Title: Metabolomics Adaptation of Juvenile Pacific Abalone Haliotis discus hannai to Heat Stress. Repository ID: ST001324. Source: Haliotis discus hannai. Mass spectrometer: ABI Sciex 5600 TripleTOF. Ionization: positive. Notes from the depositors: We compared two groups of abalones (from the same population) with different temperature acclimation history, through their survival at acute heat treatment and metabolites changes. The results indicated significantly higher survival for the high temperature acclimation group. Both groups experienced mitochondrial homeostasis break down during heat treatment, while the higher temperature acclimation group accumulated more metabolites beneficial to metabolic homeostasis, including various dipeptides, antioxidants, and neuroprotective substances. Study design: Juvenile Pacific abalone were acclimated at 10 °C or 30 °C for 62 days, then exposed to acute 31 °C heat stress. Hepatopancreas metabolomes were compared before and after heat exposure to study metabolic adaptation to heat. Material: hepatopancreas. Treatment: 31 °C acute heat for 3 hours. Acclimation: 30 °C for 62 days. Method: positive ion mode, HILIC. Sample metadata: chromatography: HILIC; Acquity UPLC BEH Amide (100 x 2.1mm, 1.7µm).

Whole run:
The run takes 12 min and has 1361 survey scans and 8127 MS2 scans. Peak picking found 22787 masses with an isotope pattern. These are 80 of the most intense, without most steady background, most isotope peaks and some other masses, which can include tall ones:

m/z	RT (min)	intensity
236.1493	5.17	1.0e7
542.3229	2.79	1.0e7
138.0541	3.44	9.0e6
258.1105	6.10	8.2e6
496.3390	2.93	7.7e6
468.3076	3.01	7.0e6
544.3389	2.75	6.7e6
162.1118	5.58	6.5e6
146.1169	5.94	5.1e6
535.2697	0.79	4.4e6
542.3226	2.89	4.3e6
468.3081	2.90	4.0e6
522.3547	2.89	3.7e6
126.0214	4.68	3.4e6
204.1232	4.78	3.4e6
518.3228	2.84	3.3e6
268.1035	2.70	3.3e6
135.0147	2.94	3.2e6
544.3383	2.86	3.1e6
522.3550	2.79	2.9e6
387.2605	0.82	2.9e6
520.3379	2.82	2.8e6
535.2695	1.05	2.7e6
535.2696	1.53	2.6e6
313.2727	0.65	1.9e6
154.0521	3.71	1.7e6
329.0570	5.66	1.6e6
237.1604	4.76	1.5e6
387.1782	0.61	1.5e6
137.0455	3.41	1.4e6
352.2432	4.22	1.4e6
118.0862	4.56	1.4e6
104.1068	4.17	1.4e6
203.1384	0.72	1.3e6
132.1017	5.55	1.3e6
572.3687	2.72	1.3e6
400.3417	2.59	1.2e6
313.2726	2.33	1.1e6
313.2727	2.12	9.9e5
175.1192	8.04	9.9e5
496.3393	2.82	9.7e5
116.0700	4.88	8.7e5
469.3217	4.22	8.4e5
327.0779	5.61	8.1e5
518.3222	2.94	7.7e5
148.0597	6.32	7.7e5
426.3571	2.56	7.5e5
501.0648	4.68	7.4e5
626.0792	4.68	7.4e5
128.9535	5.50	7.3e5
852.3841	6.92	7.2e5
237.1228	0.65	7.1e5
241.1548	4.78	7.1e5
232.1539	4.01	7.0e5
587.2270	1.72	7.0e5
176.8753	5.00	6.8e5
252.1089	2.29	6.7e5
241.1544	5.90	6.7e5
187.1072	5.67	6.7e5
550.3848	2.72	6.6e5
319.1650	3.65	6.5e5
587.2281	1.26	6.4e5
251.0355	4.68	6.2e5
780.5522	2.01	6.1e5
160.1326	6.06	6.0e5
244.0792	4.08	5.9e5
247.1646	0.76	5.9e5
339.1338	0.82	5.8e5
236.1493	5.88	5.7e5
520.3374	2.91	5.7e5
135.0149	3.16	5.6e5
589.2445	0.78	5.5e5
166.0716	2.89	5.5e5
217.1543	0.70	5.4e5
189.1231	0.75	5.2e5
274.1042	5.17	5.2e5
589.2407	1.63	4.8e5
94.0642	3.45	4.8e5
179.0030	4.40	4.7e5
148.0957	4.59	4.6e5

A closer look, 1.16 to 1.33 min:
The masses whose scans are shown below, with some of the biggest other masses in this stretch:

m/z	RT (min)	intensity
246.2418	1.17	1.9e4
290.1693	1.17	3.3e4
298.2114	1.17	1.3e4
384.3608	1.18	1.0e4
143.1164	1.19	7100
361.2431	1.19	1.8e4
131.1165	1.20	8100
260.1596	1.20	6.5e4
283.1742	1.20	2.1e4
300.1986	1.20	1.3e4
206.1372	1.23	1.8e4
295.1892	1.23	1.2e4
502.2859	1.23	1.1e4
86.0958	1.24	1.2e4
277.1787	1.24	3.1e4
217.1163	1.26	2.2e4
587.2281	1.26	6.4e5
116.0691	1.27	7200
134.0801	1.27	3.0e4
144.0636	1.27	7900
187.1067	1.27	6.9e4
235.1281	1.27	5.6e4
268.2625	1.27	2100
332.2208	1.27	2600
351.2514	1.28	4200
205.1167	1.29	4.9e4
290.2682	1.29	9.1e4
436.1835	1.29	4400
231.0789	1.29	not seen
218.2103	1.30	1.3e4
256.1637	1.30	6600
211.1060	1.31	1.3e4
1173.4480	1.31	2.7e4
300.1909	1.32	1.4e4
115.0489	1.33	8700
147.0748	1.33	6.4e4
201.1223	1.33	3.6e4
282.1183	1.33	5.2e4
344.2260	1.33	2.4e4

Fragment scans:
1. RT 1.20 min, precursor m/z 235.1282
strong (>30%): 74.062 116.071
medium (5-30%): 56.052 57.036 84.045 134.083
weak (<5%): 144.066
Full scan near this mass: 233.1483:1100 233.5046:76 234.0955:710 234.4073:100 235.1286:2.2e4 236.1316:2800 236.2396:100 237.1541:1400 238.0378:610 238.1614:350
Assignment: Small ions: 116.071 C5H10NO2+, 84.045 C4H6NO+. Formula: undetermined. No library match.

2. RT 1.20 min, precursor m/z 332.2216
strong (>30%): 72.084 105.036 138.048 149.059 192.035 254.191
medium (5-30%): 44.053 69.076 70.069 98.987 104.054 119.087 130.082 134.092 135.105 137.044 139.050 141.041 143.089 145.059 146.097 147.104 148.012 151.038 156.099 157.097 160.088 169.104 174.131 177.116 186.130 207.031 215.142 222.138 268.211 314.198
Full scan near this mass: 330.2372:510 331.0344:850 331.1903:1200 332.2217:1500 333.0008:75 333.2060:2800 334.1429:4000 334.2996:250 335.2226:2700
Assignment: Best ion formula, uncertain: C20H30NO3+. This ion alone may not settle the call.

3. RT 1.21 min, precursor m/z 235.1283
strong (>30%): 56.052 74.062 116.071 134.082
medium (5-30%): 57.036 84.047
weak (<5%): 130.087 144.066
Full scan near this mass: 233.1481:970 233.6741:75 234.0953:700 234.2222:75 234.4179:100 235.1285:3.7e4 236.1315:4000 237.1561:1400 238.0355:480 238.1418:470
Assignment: Best ion formula, uncertain: C9H19N2O5+. The call may need more than this one scan. Some main peaks are unassigned, so the spectrum may be mixed.

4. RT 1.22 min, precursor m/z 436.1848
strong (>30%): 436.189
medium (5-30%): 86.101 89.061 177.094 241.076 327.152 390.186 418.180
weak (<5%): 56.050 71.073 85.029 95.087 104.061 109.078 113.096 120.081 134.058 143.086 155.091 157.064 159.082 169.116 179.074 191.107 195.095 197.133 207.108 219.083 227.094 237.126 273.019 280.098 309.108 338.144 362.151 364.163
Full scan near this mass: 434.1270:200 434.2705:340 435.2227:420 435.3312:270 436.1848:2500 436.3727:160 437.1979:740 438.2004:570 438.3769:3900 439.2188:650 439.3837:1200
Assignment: Neutral losses: H2O to 418.180, CH2O2 to 390.186. Small ions: 109.078 C6H9N2+, 95.087 C7H11+, 89.061 C4H9O2+, 56.050 C3H6N+. Formula: undetermined. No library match.

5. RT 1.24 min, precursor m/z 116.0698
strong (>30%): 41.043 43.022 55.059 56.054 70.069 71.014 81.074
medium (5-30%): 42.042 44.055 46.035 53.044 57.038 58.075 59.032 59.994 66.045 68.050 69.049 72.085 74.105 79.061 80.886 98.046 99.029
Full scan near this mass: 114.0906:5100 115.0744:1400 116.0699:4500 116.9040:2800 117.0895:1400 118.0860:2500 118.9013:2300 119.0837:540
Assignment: Best ion formula, uncertain: C5H10NO2+. Some main peaks are unassigned, so the spectrum may be mixed.

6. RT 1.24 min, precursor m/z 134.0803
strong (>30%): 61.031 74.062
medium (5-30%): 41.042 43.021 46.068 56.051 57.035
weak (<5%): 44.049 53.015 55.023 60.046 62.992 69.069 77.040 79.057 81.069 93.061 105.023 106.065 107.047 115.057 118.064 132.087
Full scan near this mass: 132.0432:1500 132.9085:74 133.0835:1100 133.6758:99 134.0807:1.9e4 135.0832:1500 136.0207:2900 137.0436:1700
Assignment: Best ion formula, uncertain: C5H12NO3+. Some main peaks are unassigned, so the spectrum may be mixed.

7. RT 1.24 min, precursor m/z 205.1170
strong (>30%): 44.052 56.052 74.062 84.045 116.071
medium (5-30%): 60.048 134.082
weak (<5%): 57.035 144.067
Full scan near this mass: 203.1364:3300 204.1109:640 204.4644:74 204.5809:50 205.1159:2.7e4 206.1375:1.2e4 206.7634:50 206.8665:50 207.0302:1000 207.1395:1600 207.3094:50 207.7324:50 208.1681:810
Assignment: Small ions: 116.071 C5H10NO2+. Formula: undetermined. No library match.

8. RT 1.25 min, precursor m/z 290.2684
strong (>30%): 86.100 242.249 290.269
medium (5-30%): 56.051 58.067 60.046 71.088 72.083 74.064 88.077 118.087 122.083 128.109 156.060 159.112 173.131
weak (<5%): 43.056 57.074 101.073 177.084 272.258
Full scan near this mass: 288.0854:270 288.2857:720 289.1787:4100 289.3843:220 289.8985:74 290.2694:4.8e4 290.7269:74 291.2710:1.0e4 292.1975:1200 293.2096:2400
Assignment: Best ion formula, uncertain: C16H36NO3+. Estimated probability 0.51.
Peak formulas, by exact mass:
- 290.269 C16H36NO3+ (precursor)
- 242.249 C15H32NO+
- 128.109 C7H14NO+
- 122.083 C4H12NO3+
- 118.087 C5H12NO2+
- 88.077 C4H10NO+
- 72.083 C4H10N+
- 71.088 C5H11+
- 60.046 C2H6NO+
- 58.067 C3H8N+
- 56.051 C3H6N+

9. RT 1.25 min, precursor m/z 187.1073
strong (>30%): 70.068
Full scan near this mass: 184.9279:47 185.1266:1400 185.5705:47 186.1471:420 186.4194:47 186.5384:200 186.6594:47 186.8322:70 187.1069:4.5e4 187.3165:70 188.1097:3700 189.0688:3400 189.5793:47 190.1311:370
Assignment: Best ion formula, uncertain: C8H15N2O3+. The call may need more than this one scan. Some main peaks are unassigned, so the spectrum may be mixed.

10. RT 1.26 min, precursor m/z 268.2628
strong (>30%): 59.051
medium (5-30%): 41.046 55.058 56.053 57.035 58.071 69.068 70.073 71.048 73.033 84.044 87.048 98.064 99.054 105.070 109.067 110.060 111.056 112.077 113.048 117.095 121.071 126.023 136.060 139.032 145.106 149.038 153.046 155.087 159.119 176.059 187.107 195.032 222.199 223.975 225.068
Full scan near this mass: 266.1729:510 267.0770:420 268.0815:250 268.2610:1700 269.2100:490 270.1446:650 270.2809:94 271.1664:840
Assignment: Best ion formula, uncertain: C17H34NO+. This ion alone may not settle the call. Estimated probability 0.81.
Peak formulas, by exact mass:
- 112.077 C6H10NO+
- 105.070 C8H9+
- 84.044 C4H6NO+
- 71.048 C4H7O+
- 59.051 C3H7O+
- 57.035 C3H5O+

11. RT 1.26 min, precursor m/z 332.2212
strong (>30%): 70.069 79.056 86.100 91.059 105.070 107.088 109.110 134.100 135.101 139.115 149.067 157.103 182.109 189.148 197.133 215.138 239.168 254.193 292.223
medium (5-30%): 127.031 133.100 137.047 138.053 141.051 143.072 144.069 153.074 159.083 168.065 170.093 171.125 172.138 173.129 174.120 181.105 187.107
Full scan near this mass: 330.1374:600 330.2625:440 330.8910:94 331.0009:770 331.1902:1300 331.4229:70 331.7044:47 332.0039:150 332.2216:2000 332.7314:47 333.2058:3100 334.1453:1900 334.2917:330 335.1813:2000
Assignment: Best ion formula, uncertain: C20H30NO3+. This ion alone may not settle the call. Some main peaks are unassigned, so the spectrum may be mixed.

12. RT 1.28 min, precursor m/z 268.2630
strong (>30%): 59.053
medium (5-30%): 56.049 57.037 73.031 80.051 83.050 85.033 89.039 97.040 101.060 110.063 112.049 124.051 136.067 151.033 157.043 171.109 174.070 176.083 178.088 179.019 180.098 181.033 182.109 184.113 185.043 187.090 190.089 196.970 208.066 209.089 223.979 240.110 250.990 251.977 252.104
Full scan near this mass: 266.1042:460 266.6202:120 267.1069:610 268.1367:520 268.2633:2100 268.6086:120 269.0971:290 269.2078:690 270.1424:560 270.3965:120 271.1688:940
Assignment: Best ion formula, uncertain: C17H34NO+. This ion alone may not settle the call. Some main peaks are unassigned, so the spectrum may be mixed.

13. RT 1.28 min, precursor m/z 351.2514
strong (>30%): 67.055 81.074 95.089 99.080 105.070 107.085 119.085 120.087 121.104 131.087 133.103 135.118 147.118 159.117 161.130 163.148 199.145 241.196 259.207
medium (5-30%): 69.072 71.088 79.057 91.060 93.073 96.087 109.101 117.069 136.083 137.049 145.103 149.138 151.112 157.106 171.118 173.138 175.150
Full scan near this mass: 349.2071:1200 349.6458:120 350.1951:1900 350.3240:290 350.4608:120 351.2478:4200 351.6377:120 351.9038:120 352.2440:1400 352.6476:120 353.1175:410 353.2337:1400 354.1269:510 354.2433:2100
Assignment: C21H35O4+; most likely C21H34O4 as [M+H]+. No structure assigned. Estimated probability 0.90.
Peak formulas, by exact mass:
- 259.207 C18H27O+
- 241.196 C18H25+
- 175.150 C13H19+
- 171.118 C13H15+
- 163.148 C12H19+
- 159.117 C12H15+
- 151.112 C10H15O+
- 147.118 C11H15+
- 145.103 C11H13+
- 135.118 C10H15+
- 133.103 C10H13+
- 131.087 C10H11+
- 119.085 C9H11+
- 117.069 C9H9+
- 109.101 C8H13+
- 107.085 C8H11+
- 105.070 C8H9+
- 71.088 C5H11+
- 67.055 C5H7+

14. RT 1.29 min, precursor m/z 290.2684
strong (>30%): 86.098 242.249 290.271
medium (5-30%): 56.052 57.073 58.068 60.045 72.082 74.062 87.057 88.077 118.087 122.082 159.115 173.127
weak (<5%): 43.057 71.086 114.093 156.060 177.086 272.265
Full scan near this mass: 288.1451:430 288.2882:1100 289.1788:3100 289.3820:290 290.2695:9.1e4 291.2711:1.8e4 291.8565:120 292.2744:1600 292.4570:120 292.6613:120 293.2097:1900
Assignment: Best ion formula, uncertain: C16H36NO3+. Estimated probability 0.51.
Peak formulas, by exact mass:
- 290.271 C16H36NO3+ (precursor)
- 242.249 C15H32NO+
- 122.082 C4H12NO3+
- 118.087 C5H12NO2+
- 88.077 C4H10NO+
- 86.098 C5H12N+
- 72.082 C4H10N+
- 60.045 C2H6NO+

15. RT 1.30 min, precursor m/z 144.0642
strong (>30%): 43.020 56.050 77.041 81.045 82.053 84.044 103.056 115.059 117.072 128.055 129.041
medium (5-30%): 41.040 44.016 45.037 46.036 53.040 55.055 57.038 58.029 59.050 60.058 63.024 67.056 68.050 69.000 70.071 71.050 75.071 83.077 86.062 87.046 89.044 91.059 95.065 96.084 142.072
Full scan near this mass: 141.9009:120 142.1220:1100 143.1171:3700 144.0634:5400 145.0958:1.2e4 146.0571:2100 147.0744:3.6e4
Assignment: Best ion formula, uncertain: C6H10NO3+. Some main peaks are unassigned, so the spectrum may be mixed.

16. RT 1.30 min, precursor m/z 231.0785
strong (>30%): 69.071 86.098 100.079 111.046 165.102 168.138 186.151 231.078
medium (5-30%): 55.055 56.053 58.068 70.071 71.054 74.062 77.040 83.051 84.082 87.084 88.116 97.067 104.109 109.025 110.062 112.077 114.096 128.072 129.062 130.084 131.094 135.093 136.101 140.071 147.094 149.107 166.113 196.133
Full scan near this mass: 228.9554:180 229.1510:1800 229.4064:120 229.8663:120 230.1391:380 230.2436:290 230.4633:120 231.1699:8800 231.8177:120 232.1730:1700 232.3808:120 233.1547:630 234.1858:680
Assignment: Small ions: 84.082 C5H10N+, 83.051 C5H7O+, 77.040 C6H5+, 69.071 C5H9+, 55.055 C4H7+. Formula: undetermined. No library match.

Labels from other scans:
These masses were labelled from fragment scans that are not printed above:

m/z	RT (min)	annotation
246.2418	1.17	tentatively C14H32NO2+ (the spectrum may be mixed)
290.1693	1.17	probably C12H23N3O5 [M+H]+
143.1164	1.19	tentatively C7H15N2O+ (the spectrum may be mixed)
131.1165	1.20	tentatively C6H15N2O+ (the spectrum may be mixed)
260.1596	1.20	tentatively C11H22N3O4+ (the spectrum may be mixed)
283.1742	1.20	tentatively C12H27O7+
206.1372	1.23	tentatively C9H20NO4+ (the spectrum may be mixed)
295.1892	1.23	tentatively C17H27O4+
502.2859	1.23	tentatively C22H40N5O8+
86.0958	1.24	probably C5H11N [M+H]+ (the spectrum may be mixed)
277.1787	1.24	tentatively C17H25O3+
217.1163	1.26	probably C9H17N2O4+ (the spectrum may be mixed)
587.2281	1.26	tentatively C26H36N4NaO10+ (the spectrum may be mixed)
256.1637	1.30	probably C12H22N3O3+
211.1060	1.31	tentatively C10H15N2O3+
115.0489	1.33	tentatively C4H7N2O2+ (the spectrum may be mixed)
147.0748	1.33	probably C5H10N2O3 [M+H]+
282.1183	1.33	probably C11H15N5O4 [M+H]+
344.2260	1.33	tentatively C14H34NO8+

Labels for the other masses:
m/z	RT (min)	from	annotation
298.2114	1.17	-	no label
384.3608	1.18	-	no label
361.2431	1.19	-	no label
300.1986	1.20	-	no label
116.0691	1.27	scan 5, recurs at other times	tentatively C5H10NO2+ (the spectrum may be mixed) (perhaps background, or a peak's tail)
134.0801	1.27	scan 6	tentatively C5H12NO3+ (the spectrum may be mixed)
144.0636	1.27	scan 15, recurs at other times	tentatively C6H10NO3+ (the spectrum may be mixed) (perhaps background, or a peak's tail)
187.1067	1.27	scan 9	tentatively C8H15N2O3+ (the spectrum may be mixed)
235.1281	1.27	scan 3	tentatively C9H19N2O5+ (the spectrum may be mixed)
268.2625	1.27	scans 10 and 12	tentatively C17H34NO+
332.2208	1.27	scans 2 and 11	tentatively C20H30NO3+
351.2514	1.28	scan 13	probably C21H34O4 [M+H]+
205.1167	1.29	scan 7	no label
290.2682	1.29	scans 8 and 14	tentatively C16H36NO3+
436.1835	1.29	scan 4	no label
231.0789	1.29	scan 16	no label
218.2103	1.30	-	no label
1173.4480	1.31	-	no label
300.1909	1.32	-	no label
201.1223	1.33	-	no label